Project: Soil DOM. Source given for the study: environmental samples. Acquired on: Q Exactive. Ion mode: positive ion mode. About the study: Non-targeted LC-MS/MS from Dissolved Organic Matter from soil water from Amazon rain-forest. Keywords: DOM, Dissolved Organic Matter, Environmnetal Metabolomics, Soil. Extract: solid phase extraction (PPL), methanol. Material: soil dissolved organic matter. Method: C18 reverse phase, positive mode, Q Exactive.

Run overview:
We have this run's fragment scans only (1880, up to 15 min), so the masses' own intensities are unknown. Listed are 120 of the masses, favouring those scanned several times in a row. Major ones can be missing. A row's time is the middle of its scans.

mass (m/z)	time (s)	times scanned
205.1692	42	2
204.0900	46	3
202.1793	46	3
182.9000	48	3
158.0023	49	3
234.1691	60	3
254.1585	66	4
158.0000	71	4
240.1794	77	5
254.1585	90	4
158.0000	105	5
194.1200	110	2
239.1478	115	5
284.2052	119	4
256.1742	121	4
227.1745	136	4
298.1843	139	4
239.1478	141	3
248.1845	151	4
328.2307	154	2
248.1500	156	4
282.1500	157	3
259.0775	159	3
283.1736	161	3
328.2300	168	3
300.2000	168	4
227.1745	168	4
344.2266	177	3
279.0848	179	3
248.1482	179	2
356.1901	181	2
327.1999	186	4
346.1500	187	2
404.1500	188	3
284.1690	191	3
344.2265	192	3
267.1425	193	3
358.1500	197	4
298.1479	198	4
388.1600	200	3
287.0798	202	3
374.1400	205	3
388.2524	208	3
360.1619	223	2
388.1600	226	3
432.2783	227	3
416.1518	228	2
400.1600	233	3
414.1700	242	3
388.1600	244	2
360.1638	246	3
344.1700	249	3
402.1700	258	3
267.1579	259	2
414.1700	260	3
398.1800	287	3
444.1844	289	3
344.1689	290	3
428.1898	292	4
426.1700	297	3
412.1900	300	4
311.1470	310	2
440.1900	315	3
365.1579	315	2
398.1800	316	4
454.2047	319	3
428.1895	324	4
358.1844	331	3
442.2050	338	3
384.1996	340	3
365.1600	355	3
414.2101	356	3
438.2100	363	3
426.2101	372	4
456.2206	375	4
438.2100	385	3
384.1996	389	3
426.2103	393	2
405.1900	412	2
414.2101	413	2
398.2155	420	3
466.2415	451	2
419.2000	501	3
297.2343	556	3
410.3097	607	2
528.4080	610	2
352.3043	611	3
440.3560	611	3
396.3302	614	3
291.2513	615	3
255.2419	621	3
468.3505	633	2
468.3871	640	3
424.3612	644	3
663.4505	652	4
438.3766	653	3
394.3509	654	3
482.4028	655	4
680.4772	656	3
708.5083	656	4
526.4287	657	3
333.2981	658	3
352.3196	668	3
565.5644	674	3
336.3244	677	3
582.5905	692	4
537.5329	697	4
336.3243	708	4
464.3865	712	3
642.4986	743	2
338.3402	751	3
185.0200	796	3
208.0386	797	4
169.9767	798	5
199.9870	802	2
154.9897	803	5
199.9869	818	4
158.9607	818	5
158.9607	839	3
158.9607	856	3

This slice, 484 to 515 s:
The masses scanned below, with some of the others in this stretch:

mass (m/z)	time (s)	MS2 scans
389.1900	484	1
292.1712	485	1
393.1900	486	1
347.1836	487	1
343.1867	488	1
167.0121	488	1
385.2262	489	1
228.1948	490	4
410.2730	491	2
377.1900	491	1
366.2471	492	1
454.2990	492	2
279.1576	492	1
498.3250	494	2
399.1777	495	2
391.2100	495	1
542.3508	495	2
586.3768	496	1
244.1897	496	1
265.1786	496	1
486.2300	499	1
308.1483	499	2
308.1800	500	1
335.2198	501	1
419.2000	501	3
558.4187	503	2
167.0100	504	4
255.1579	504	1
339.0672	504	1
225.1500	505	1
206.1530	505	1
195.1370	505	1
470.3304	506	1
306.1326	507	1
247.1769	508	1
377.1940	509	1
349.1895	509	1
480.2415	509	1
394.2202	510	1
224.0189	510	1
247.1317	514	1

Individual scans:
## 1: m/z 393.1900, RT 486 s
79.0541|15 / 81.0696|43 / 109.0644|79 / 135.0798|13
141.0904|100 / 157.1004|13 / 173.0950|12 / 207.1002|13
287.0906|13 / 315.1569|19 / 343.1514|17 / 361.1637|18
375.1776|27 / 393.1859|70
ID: Neutral losses: CH4O to 361.1637. Tentative formulas, best first: C21H29O7+ 0.57; C22H25N4O3+ 0.37. Top candidate: [M+H]+ of C21H28O7. If C21H29O7+: fragment formulas: 375.1776 C21H27O6+, 361.1637 C20H25O6+, 343.1514 C20H23O5+, 315.1569 C19H23O4+, 207.1002 C12H15O3+, 173.0950 C12H13O+, 157.1004 C12H13+, 141.0904 C8H13O2+, 135.0798 C9H11O+, 109.0644 C7H9O+, 81.0696 C6H9+, 79.0541 C6H7+. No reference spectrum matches.

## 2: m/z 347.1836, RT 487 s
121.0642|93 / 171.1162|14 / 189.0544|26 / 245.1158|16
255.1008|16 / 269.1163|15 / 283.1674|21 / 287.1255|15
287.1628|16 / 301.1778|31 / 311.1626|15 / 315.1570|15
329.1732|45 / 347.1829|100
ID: The ion is C20H27O5+.
Fragment ions:
  121.0642 C8H9O+
  171.1162 C13H15+
  189.0544 C11H9O3+
  245.1158 C15H17O3+
  269.1163 C17H17O3+
  283.1674 C19H23O2+ (CH2O2 + H2O lost)
  287.1255 C17H19O4+ (C3H8O lost)
  287.1628 C18H23O3+ (C2H4O2 lost)
  301.1778 C19H25O3+ (CH2O2 lost)
  311.1626 C20H23O3+ (2 H2O lost)
  315.1570 C19H23O4+ (CH4O lost)
  329.1732 C20H25O4+ (H2O lost)
  347.1829 C20H27O5+ (precursor)

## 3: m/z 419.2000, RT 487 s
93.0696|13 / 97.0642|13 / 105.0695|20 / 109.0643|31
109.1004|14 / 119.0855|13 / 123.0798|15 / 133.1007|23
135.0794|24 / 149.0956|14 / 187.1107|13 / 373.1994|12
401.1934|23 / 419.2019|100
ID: Low-mass fragments fit 149.0956 C10H13O+, 133.1007 C10H13+, 123.0798 C8H11O+, 119.0855 C9H11+, 109.1004 C8H13+, 109.0643 C7H9O+, 105.0695 C8H9+, 97.0642 C6H9O+, 93.0696 C7H9+. No confident formula. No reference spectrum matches.

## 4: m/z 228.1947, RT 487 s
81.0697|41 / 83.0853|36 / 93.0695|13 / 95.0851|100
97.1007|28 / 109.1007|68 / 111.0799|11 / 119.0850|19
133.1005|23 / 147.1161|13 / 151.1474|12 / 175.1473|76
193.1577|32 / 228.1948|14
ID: The ion is C13H26NO2+. Class: Fatty Acyls.
Fragment ions:
  81.0697 C6H9+
  83.0853 C6H11+
  93.0695 C7H9+
  95.0851 C7H11+
  97.1007 C7H13+
  109.1007 C8H13+
  111.0799 C7H11O+
  119.0850 C9H11+
  133.1005 C10H13+
  147.1161 C11H15+
  151.1474 C11H19+ (C2H7NO2 lost)
  175.1473 C13H19+ (2 H2O + NH3 lost)
  193.1577 C13H21O+ (H2O + NH3 lost)
  228.1948 C13H26NO2+ (precursor)

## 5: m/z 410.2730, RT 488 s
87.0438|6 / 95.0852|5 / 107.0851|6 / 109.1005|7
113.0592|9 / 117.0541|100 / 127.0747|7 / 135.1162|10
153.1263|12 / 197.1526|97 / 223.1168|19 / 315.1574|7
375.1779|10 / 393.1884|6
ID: Tentative composition C19H40NO8+.
Fragment ions:
  87.0438 C4H7O2+
  95.0852 C7H11+
  107.0851 C8H11+
  109.1005 C8H13+
  113.0592 C6H9O2+
  117.0541 C5H9O3+
  127.0747 C7H11O2+
  135.1162 C10H15+
  153.1263 C10H17O+
  197.1526 C12H21O2+
  223.1168 C9H19O6+

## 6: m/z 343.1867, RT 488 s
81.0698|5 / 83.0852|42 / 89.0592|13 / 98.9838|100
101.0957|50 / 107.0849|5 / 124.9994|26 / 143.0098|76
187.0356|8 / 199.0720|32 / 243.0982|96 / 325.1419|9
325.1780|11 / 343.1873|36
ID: [M+H]+ of C14H31O7P; best candidate, uncertain: bis(2-butoxyethyl) 2-hydroxyethyl phosphate, CCCCOCCOP(=O)(OCCO)OCCOCCCC. Class: Organic phosphoric acids and derivatives.
Structure candidates for C14H31O7P [M+H]+, most likely first:
  bis(2-butoxyethyl) 2-hydroxyethyl phosphate, CCCCOCCOP(=O)(OCCO)OCCOCCCC, p=0.62
  CCCCOCCOCCOP(=O)(O)OCCOCCCC (in silico), p=0.05
  not listed, p=0.33
Fragment ions:
  81.0698 C6H9+
  83.0852 C6H11+
  89.0592 C4H9O2+
  98.9838 H4O4P+
  101.0957 C6H13O+
  107.0849 C8H11+
  124.9994 C2H6O4P+
  143.0098 C2H8O5P+
  187.0356 C4H12O6P+
  199.0720 C6H16O5P+
  243.0982 C8H20O6P+
  343.1873 C14H32O7P+ (precursor)

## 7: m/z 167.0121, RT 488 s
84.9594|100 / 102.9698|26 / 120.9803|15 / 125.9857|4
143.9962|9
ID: Reads as inorganic or metal-containing ion.

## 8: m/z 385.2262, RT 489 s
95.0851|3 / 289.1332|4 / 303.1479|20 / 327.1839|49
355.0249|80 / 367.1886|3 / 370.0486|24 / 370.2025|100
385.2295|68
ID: The ion is C26H29N2O+.
Fragment ions:
  289.1332 C19H17N2O+ (C7H12 lost)
  303.1479 C20H19N2O+ (C6H10 lost)
  327.1839 C23H23N2+ (C3H6O lost)
  370.2025 C25H26N2O+•
  385.2295 C26H29N2O+ (precursor)

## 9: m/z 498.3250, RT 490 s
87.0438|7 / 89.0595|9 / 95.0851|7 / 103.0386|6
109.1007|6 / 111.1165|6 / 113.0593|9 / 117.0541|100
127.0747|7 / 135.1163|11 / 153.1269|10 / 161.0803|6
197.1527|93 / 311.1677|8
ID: Likely formula C23H44O10 ([M+NH4]+, ion C23H48NO10+). Class: Carboxylic acids and derivatives.
Fragment ions:
  87.0438 C4H7O2+
  89.0595 C4H9O2+
  95.0851 C7H11+
  103.0386 C4H7O3+
  109.1007 C8H13+
  111.1165 C8H15+
  113.0593 C6H9O2+
  117.0541 C5H9O3+
  127.0747 C7H11O2+
  135.1163 C10H15+
  153.1269 C10H17O+
  161.0803 C7H13O4+
  197.1527 C12H21O2+
  311.1677 C13H27O8+

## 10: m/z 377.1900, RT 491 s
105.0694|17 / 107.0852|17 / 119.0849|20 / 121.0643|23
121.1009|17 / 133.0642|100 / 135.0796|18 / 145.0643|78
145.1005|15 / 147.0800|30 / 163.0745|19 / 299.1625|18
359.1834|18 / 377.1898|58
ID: Low-mass fragments fit 145.1005 C11H13+, 135.0796 C9H11O+, 121.1009 C9H13+, 121.0643 C8H9O+, 119.0849 C9H11+, 107.0852 C8H11+, 105.0694 C8H9+. No confident formula. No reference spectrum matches.

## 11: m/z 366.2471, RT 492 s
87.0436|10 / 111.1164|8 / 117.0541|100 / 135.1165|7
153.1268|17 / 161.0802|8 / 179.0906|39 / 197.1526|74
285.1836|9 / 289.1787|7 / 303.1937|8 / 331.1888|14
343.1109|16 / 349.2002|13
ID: Likely formula C17H32O7 ([M+NH4]+, ion C17H36NO7+).
Fragment ions:
  87.0436 C4H7O2+
  111.1164 C8H15+
  117.0541 C5H9O3+
  135.1165 C10H15+
  153.1268 C10H17O+
  161.0802 C7H13O4+
  179.0906 C7H15O5+
  197.1526 C12H21O2+

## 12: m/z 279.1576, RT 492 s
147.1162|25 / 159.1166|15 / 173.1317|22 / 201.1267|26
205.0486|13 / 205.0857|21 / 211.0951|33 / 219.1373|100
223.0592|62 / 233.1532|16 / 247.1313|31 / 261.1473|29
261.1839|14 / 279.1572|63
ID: Likely formula C16H22O4 ([M+H]+, ion C16H23O4+).
Fragment ions:
  147.1162 C11H15+
  159.1166 C12H15+
  173.1317 C13H17+
  201.1267 C14H17O+ (C2H6O3 lost)
  205.0857 C12H13O3+ (C4H10O lost)
  211.0951 C11H15O4+ (C5H8 lost)
  219.1373 C14H19O2+ (C2H4O2 lost)
  233.1532 C15H21O2+ (CH2O2 lost)
  247.1313 C15H19O3+ (CH4O lost)
  261.1473 C16H21O3+ (H2O lost)
  279.1572 C16H23O4+ (precursor)

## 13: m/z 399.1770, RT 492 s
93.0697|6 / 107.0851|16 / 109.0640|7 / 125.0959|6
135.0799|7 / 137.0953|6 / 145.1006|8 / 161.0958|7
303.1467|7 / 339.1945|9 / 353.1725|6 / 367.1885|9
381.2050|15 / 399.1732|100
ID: Neutral losses: CH2O2 to 353.1725. Low-mass fragments fit 145.1006 C11H13+, 137.0953 C9H13O+, 135.0799 C9H11O+, 125.0959 C8H13O+, 109.0640 C7H9O+, 107.0851 C8H11+, 93.0697 C7H9+. No confident formula. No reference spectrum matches.

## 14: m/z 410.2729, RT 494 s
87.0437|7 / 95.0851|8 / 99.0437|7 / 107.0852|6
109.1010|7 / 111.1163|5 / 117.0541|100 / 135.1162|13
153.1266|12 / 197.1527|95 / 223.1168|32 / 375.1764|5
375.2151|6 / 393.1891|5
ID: Tentative composition C19H40NO8+.
Fragment ions:
  87.0437 C4H7O2+
  95.0851 C7H11+
  99.0437 C5H7O2+
  107.0852 C8H11+
  109.1010 C8H13+
  111.1163 C8H15+
  117.0541 C5H9O3+
  135.1162 C10H15+
  153.1266 C10H17O+
  197.1527 C12H21O2+
  223.1168 C9H19O6+

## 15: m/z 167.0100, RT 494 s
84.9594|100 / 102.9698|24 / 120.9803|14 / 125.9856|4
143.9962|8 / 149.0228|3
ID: Likely calcium adduct ion: CaC3H8N2O2Na+.

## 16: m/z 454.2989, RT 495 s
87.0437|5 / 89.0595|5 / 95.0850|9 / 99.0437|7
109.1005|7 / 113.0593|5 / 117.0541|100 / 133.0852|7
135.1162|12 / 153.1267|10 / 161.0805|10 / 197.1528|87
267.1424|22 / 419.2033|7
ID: Likely formula C21H40O9 ([M+NH4]+, ion C21H44NO9+).
Fragment ions:
  87.0437 C4H7O2+
  89.0595 C4H9O2+
  95.0850 C7H11+
  99.0437 C5H7O2+
  109.1005 C8H13+
  113.0593 C6H9O2+
  117.0541 C5H9O3+
  133.0852 C6H13O3+
  135.1162 C10H15+
  153.1267 C10H17O+
  161.0805 C7H13O4+
  197.1528 C12H21O2+
  267.1424 C11H23O7+

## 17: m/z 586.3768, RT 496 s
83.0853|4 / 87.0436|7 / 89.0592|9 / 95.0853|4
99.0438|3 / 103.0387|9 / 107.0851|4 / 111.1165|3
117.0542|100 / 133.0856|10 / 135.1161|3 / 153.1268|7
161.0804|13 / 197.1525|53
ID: Tentative composition C27H56NO12+. Class: Carboxylic acids and derivatives.
Fragment ions:
  83.0853 C6H11+
  87.0436 C4H7O2+
  89.0592 C4H9O2+
  103.0387 C4H7O3+
  117.0542 C5H9O3+
  133.0856 C6H13O3+
  153.1268 C10H17O+
  161.0804 C7H13O4+
  197.1525 C12H21O2+

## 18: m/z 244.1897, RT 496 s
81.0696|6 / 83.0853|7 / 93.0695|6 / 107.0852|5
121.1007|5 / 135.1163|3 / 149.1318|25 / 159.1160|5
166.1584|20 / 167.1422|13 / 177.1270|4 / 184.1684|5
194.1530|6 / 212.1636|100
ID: Likely formula C13H25NO3 ([M+H]+, ion C13H26NO3+). Class: Fatty Acyls.
Fragment ions:
  81.0696 C6H9+
  83.0853 C6H11+
  93.0695 C7H9+
  107.0852 C8H11+
  121.1007 C9H13+
  149.1318 C11H17+
  159.1160 C12H15+
  166.1584 C11H20N+ (C2H6O3 lost)
  167.1422 C11H19O+ (C2H7NO2 lost)
  177.1270 C12H17O+
  184.1684 C11H22NO+ (C2H4O2 lost)
  194.1530 C12H20NO+
  212.1636 C12H22NO2+ (CH4O lost)

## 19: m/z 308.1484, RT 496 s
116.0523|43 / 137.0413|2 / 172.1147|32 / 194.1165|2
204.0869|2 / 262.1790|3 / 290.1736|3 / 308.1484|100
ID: Tentative formulas, best first: C17H26NS2+ 0.12. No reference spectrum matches.

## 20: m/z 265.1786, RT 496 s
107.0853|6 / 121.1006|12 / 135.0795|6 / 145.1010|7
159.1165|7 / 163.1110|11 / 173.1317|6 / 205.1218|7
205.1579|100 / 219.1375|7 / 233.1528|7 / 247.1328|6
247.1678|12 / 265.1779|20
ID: The ion is C16H25O3+.
Fragment ions:
  107.0853 C8H11+
  121.1006 C9H13+
  135.0795 C9H11O+
  145.1010 C11H13+
  159.1165 C12H15+
  163.1110 C11H15O+
  173.1317 C13H17+ (C3H8O3 lost)
  205.1218 C13H17O2+ (C3H8O lost)
  205.1579 C14H21O+ (C2H4O2 lost)
  219.1375 C14H19O2+ (C2H6O lost)
  233.1528 C15H21O2+ (CH4O lost)
  247.1678 C16H23O2+ (H2O lost)
  265.1779 C16H25O3+ (precursor)

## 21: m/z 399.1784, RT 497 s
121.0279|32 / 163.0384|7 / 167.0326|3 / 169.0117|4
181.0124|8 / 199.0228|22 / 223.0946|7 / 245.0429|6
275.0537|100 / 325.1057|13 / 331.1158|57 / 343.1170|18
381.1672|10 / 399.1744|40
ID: The ion is C23H27O6+.
Fragment ions:
  121.0279 C7H5O2+
  163.0384 C9H7O3+
  169.0117 C7H5O5+
  181.0124 C8H5O5+
  199.0228 C8H7O6+
  245.0429 C13H9O5+
  275.0537 C14H11O6+
  325.1057 C19H17O5+ (C4H10O lost)
  331.1158 C18H19O6+ (C5H8 lost)
  343.1170 C19H19O6+ (C4H8 lost)
  381.1672 C23H25O5+ (H2O lost)
  399.1744 C23H27O6+ (precursor)

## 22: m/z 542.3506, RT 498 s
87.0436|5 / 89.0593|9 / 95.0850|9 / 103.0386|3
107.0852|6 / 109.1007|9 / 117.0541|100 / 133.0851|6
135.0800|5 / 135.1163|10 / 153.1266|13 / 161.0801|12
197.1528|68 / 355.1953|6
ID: Likely formula C25H48O11 ([M+NH4]+, ion C25H52NO11+).
Fragment ions:
  87.0436 C4H7O2+
  89.0593 C4H9O2+
  95.0850 C7H11+
  107.0852 C8H11+
  109.1007 C8H13+
  117.0541 C5H9O3+
  133.0851 C6H13O3+
  135.0800 C9H11O+
  135.1163 C10H15+
  153.1266 C10H17O+
  161.0801 C7H13O4+
  197.1528 C12H21O2+
  355.1953 C15H31O9+

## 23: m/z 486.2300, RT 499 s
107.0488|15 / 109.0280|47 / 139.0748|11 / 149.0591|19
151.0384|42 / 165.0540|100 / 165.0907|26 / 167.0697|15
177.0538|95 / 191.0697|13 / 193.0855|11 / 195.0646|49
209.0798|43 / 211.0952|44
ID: Low-mass fragments fit 165.0907 C10H13O2+, 109.0280 C6H5O2+, 107.0488 C7H7O+. Tentative formulas, best first: C23H36NO10+ 0.43. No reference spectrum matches.

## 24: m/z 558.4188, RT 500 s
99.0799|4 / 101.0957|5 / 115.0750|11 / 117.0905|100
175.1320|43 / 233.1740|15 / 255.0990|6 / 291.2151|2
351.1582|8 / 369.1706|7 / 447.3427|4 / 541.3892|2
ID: [M+NH4]+ of C27H56O10; best candidate, uncertain: PPG (9), CC(O)COC(C)COC(C)COC(C)COC(C)COC(C)COC(C)COC(C)COC(C)CO. Class: Organooxygen compounds.
Structure candidates for C27H56O10 [M+NH4]+, most likely first:
  PPG (9), CC(O)COC(C)COC(C)COC(C)COC(C)COC(C)COC(C)COC(C)COC(C)CO, p=0.66
  not listed, p=0.34
Fragment ions:
  99.0799 C6H11O+
  101.0957 C6H13O+
  115.0750 C6H11O2+
  117.0905 C6H13O2+
  175.1320 C9H19O3+
  233.1740 C12H25O4+

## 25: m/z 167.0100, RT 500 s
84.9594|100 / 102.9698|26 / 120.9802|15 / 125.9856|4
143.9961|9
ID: Likely calcium adduct ion: CaC3H8N2O2Na+.

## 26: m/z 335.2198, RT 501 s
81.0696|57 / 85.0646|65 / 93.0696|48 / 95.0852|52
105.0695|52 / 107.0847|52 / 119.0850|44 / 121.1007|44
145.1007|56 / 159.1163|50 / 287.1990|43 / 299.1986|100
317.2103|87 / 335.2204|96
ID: Level 3: related to the [M+H]+ ion of Verrucarol, CC1=CC2OC3CC(O)C(C)(C2(CO)CC1)C31CO1, with +C5H8 (+68.0626 Da). That gives C20H30O4 ([M+H]+). The scaffold is a hypothesis.
Fragment ions:
  81.0696 C6H9+
  93.0696 C7H9+
  95.0852 C7H11+
  105.0695 C8H9+
  107.0847 C8H11+
  119.0850 C9H11+
  121.1007 C9H13+
  145.1007 C11H13+
  159.1163 C12H15+
  287.1990 C19H27O2+ (CH4O2 lost)
  299.1986 C20H27O2+ (2 H2O lost)
  317.2103 C20H29O3+ (H2O lost)
  335.2204 C20H31O4+ (precursor)

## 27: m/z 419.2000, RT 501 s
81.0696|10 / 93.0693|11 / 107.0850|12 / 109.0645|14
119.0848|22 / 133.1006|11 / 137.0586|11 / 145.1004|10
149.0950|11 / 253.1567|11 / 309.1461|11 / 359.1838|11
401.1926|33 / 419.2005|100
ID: Low-mass fragments fit 145.1004 C11H13+, 133.1006 C10H13+, 119.0848 C9H11+, 109.0645 C7H9O+, 107.0850 C8H11+, 93.0693 C7H9+, 81.0696 C6H9+. No confident formula. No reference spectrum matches.

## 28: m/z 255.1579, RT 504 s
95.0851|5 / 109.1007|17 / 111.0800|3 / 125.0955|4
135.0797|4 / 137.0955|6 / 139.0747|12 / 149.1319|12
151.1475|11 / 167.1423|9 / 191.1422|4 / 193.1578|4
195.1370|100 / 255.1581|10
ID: The ion is C14H23O4+.
Fragment ions:
  95.0851 C7H11+
  109.1007 C8H13+
  125.0955 C8H13O+
  137.0955 C9H13O+
  139.0747 C8H11O2+
  149.1319 C11H17+
  151.1475 C11H19+
  167.1423 C11H19O+ (C3H4O3 lost)
  195.1370 C12H19O2+ (C2H4O2 lost)
  255.1581 C14H23O4+ (precursor)

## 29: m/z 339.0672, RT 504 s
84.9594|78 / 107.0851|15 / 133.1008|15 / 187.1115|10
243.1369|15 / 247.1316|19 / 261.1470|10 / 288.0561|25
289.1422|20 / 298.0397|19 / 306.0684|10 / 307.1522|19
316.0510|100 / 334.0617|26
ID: Low-mass fragments fit 133.1008 C10H13+, 107.0851 C8H11+. No confident formula. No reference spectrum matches.

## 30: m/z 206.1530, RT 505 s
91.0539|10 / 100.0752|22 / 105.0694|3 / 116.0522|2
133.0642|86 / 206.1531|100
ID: Likely formula C13H19NO ([M+H]+, ion C13H20NO+). Class: Benzene and substituted derivatives.
Fragment ions:
  91.0539 C7H7+
  100.0752 C5H10NO+
  133.0642 C9H9O+ (C4H11N lost)
  206.1531 C13H20NO+ (precursor)

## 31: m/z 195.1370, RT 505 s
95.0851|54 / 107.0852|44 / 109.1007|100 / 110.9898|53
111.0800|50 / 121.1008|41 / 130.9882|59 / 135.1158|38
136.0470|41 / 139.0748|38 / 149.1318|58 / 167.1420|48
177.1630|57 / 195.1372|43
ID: The ion is C12H19O2+.
Fragment ions:
  95.0851 C7H11+
  107.0852 C8H11+ (C4H8O2 lost)
  109.1007 C8H13+ (C4H6O2 lost)
  111.0800 C7H11O+ (C5H8O lost)
  121.1008 C9H13+ (C3H6O2 lost)
  135.1158 C10H15+ (C2H4O2 lost)
  139.0748 C8H11O2+ (C4H8 lost)
  149.1318 C11H17+ (CH2O2 lost)
  167.1420 C11H19O+ (CO lost)
  195.1372 C12H19O2+ (precursor)

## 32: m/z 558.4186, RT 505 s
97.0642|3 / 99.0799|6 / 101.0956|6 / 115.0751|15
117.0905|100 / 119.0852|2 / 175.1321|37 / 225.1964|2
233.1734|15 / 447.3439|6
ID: [M+NH4]+ of C27H56O10; best candidate, uncertain: PPG (9), CC(O)COC(C)COC(C)COC(C)COC(C)COC(C)COC(C)COC(C)COC(C)CO. Class: Organooxygen compounds.
Structure candidates for C27H56O10 [M+NH4]+, most likely first:
  PPG (9), CC(O)COC(C)COC(C)COC(C)COC(C)COC(C)COC(C)COC(C)COC(C)CO, p=0.67
  not listed, p=0.33
Fragment ions:
  99.0799 C6H11O+
  101.0956 C6H13O+
  115.0751 C6H11O2+
  117.0905 C6H13O2+
  175.1321 C9H19O3+
  233.1734 C12H25O4+

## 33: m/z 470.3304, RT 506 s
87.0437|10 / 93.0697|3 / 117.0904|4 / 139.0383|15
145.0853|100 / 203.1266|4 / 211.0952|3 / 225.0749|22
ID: Tentative formulas, best first: C22H48NO9+ 0.66. Top candidate: [M+NH4]+ of C22H44O9. If C22H48NO9+: assigned product ions: 225.0749 C11H13O5+, 203.1266 C10H19O4+, 145.0853 C7H13O3+, 139.0383 C7H7O3+, 117.0904 C6H13O2+, 87.0437 C4H7O2+. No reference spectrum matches.

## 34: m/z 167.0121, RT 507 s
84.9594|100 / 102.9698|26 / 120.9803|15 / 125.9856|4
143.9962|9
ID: Reads as inorganic or metal-containing ion.

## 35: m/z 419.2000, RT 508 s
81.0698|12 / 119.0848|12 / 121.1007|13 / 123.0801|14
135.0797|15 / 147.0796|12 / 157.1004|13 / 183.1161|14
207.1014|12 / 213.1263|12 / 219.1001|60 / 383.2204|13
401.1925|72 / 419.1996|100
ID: Low-mass fragments fit 157.1004 C12H13+, 135.0797 C9H11O+, 123.0801 C8H11O+, 121.1007 C9H13+, 119.0848 C9H11+, 81.0698 C6H9+. Tentative formulas, best first: C19H35N2O4S2+ 0.13. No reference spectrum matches.

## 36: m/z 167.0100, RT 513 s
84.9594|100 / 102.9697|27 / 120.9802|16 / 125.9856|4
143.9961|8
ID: Likely calcium adduct ion: CaC3H8N2O2Na+.

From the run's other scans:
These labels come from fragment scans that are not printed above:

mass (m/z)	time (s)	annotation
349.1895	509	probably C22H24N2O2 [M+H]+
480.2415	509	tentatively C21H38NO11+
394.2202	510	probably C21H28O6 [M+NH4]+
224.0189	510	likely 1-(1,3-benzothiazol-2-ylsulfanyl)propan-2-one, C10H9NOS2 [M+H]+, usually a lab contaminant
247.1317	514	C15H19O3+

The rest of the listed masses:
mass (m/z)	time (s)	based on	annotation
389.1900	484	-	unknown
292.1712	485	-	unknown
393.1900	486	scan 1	unknown
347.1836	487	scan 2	C20H27O5+
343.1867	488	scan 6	tentatively bis(2-butoxyethyl) 2-hydroxyethyl phosphate, C14H31O7P [M+H]+, usually a lab contaminant
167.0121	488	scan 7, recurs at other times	probably an inorganic or metal-containing ion (perhaps background, or a peak's tail)
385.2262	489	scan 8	C26H29N2O+
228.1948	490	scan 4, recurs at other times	C13H26NO2+ (perhaps background, or a peak's tail)
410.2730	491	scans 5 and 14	tentatively C19H40NO8+, in a PEG-type series, so probably a contaminant
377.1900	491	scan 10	unknown
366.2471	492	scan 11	probably C17H32O7 [M+NH4]+, in a PEG-type series, so probably a contaminant
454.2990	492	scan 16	probably C21H40O9 [M+NH4]+, in a PEG-type series, so probably a contaminant
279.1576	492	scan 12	probably C16H22O4 [M+H]+
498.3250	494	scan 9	probably C23H44O10 [M+NH4]+, in a PEG-type series, so probably a contaminant
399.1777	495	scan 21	C23H27O6+
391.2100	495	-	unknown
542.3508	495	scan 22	probably C25H48O11 [M+NH4]+, in a PEG-type series, so probably a contaminant
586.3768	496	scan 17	tentatively C27H56NO12+, in a PEG-type series, so probably a contaminant
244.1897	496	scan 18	probably C13H25NO3 [M+H]+
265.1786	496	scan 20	C16H25O3+
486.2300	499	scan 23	unknown
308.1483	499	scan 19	unknown
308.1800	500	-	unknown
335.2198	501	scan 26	probably C20H30O4 [M+H]+
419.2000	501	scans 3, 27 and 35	unknown
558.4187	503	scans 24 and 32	tentatively PPG (9), C27H56O10 [M+NH4]+, usually a lab contaminant
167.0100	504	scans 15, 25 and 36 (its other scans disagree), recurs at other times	probably a calcium adduct ion (perhaps background, or a peak's tail)
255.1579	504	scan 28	C14H23O4+
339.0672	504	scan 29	unknown
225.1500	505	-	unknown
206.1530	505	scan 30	probably C13H19NO [M+H]+
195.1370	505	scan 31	C12H19O2+
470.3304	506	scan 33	unknown
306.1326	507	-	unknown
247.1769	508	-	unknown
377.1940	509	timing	probably [M+H]+ of the molecule that gives 394.2202 (C21H28O6)

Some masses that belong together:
- At 510 s, 2 masses probably come from one molecule, C21H28O6: 394.2202 [M+NH4]+ and 377.1940 [M+H]+.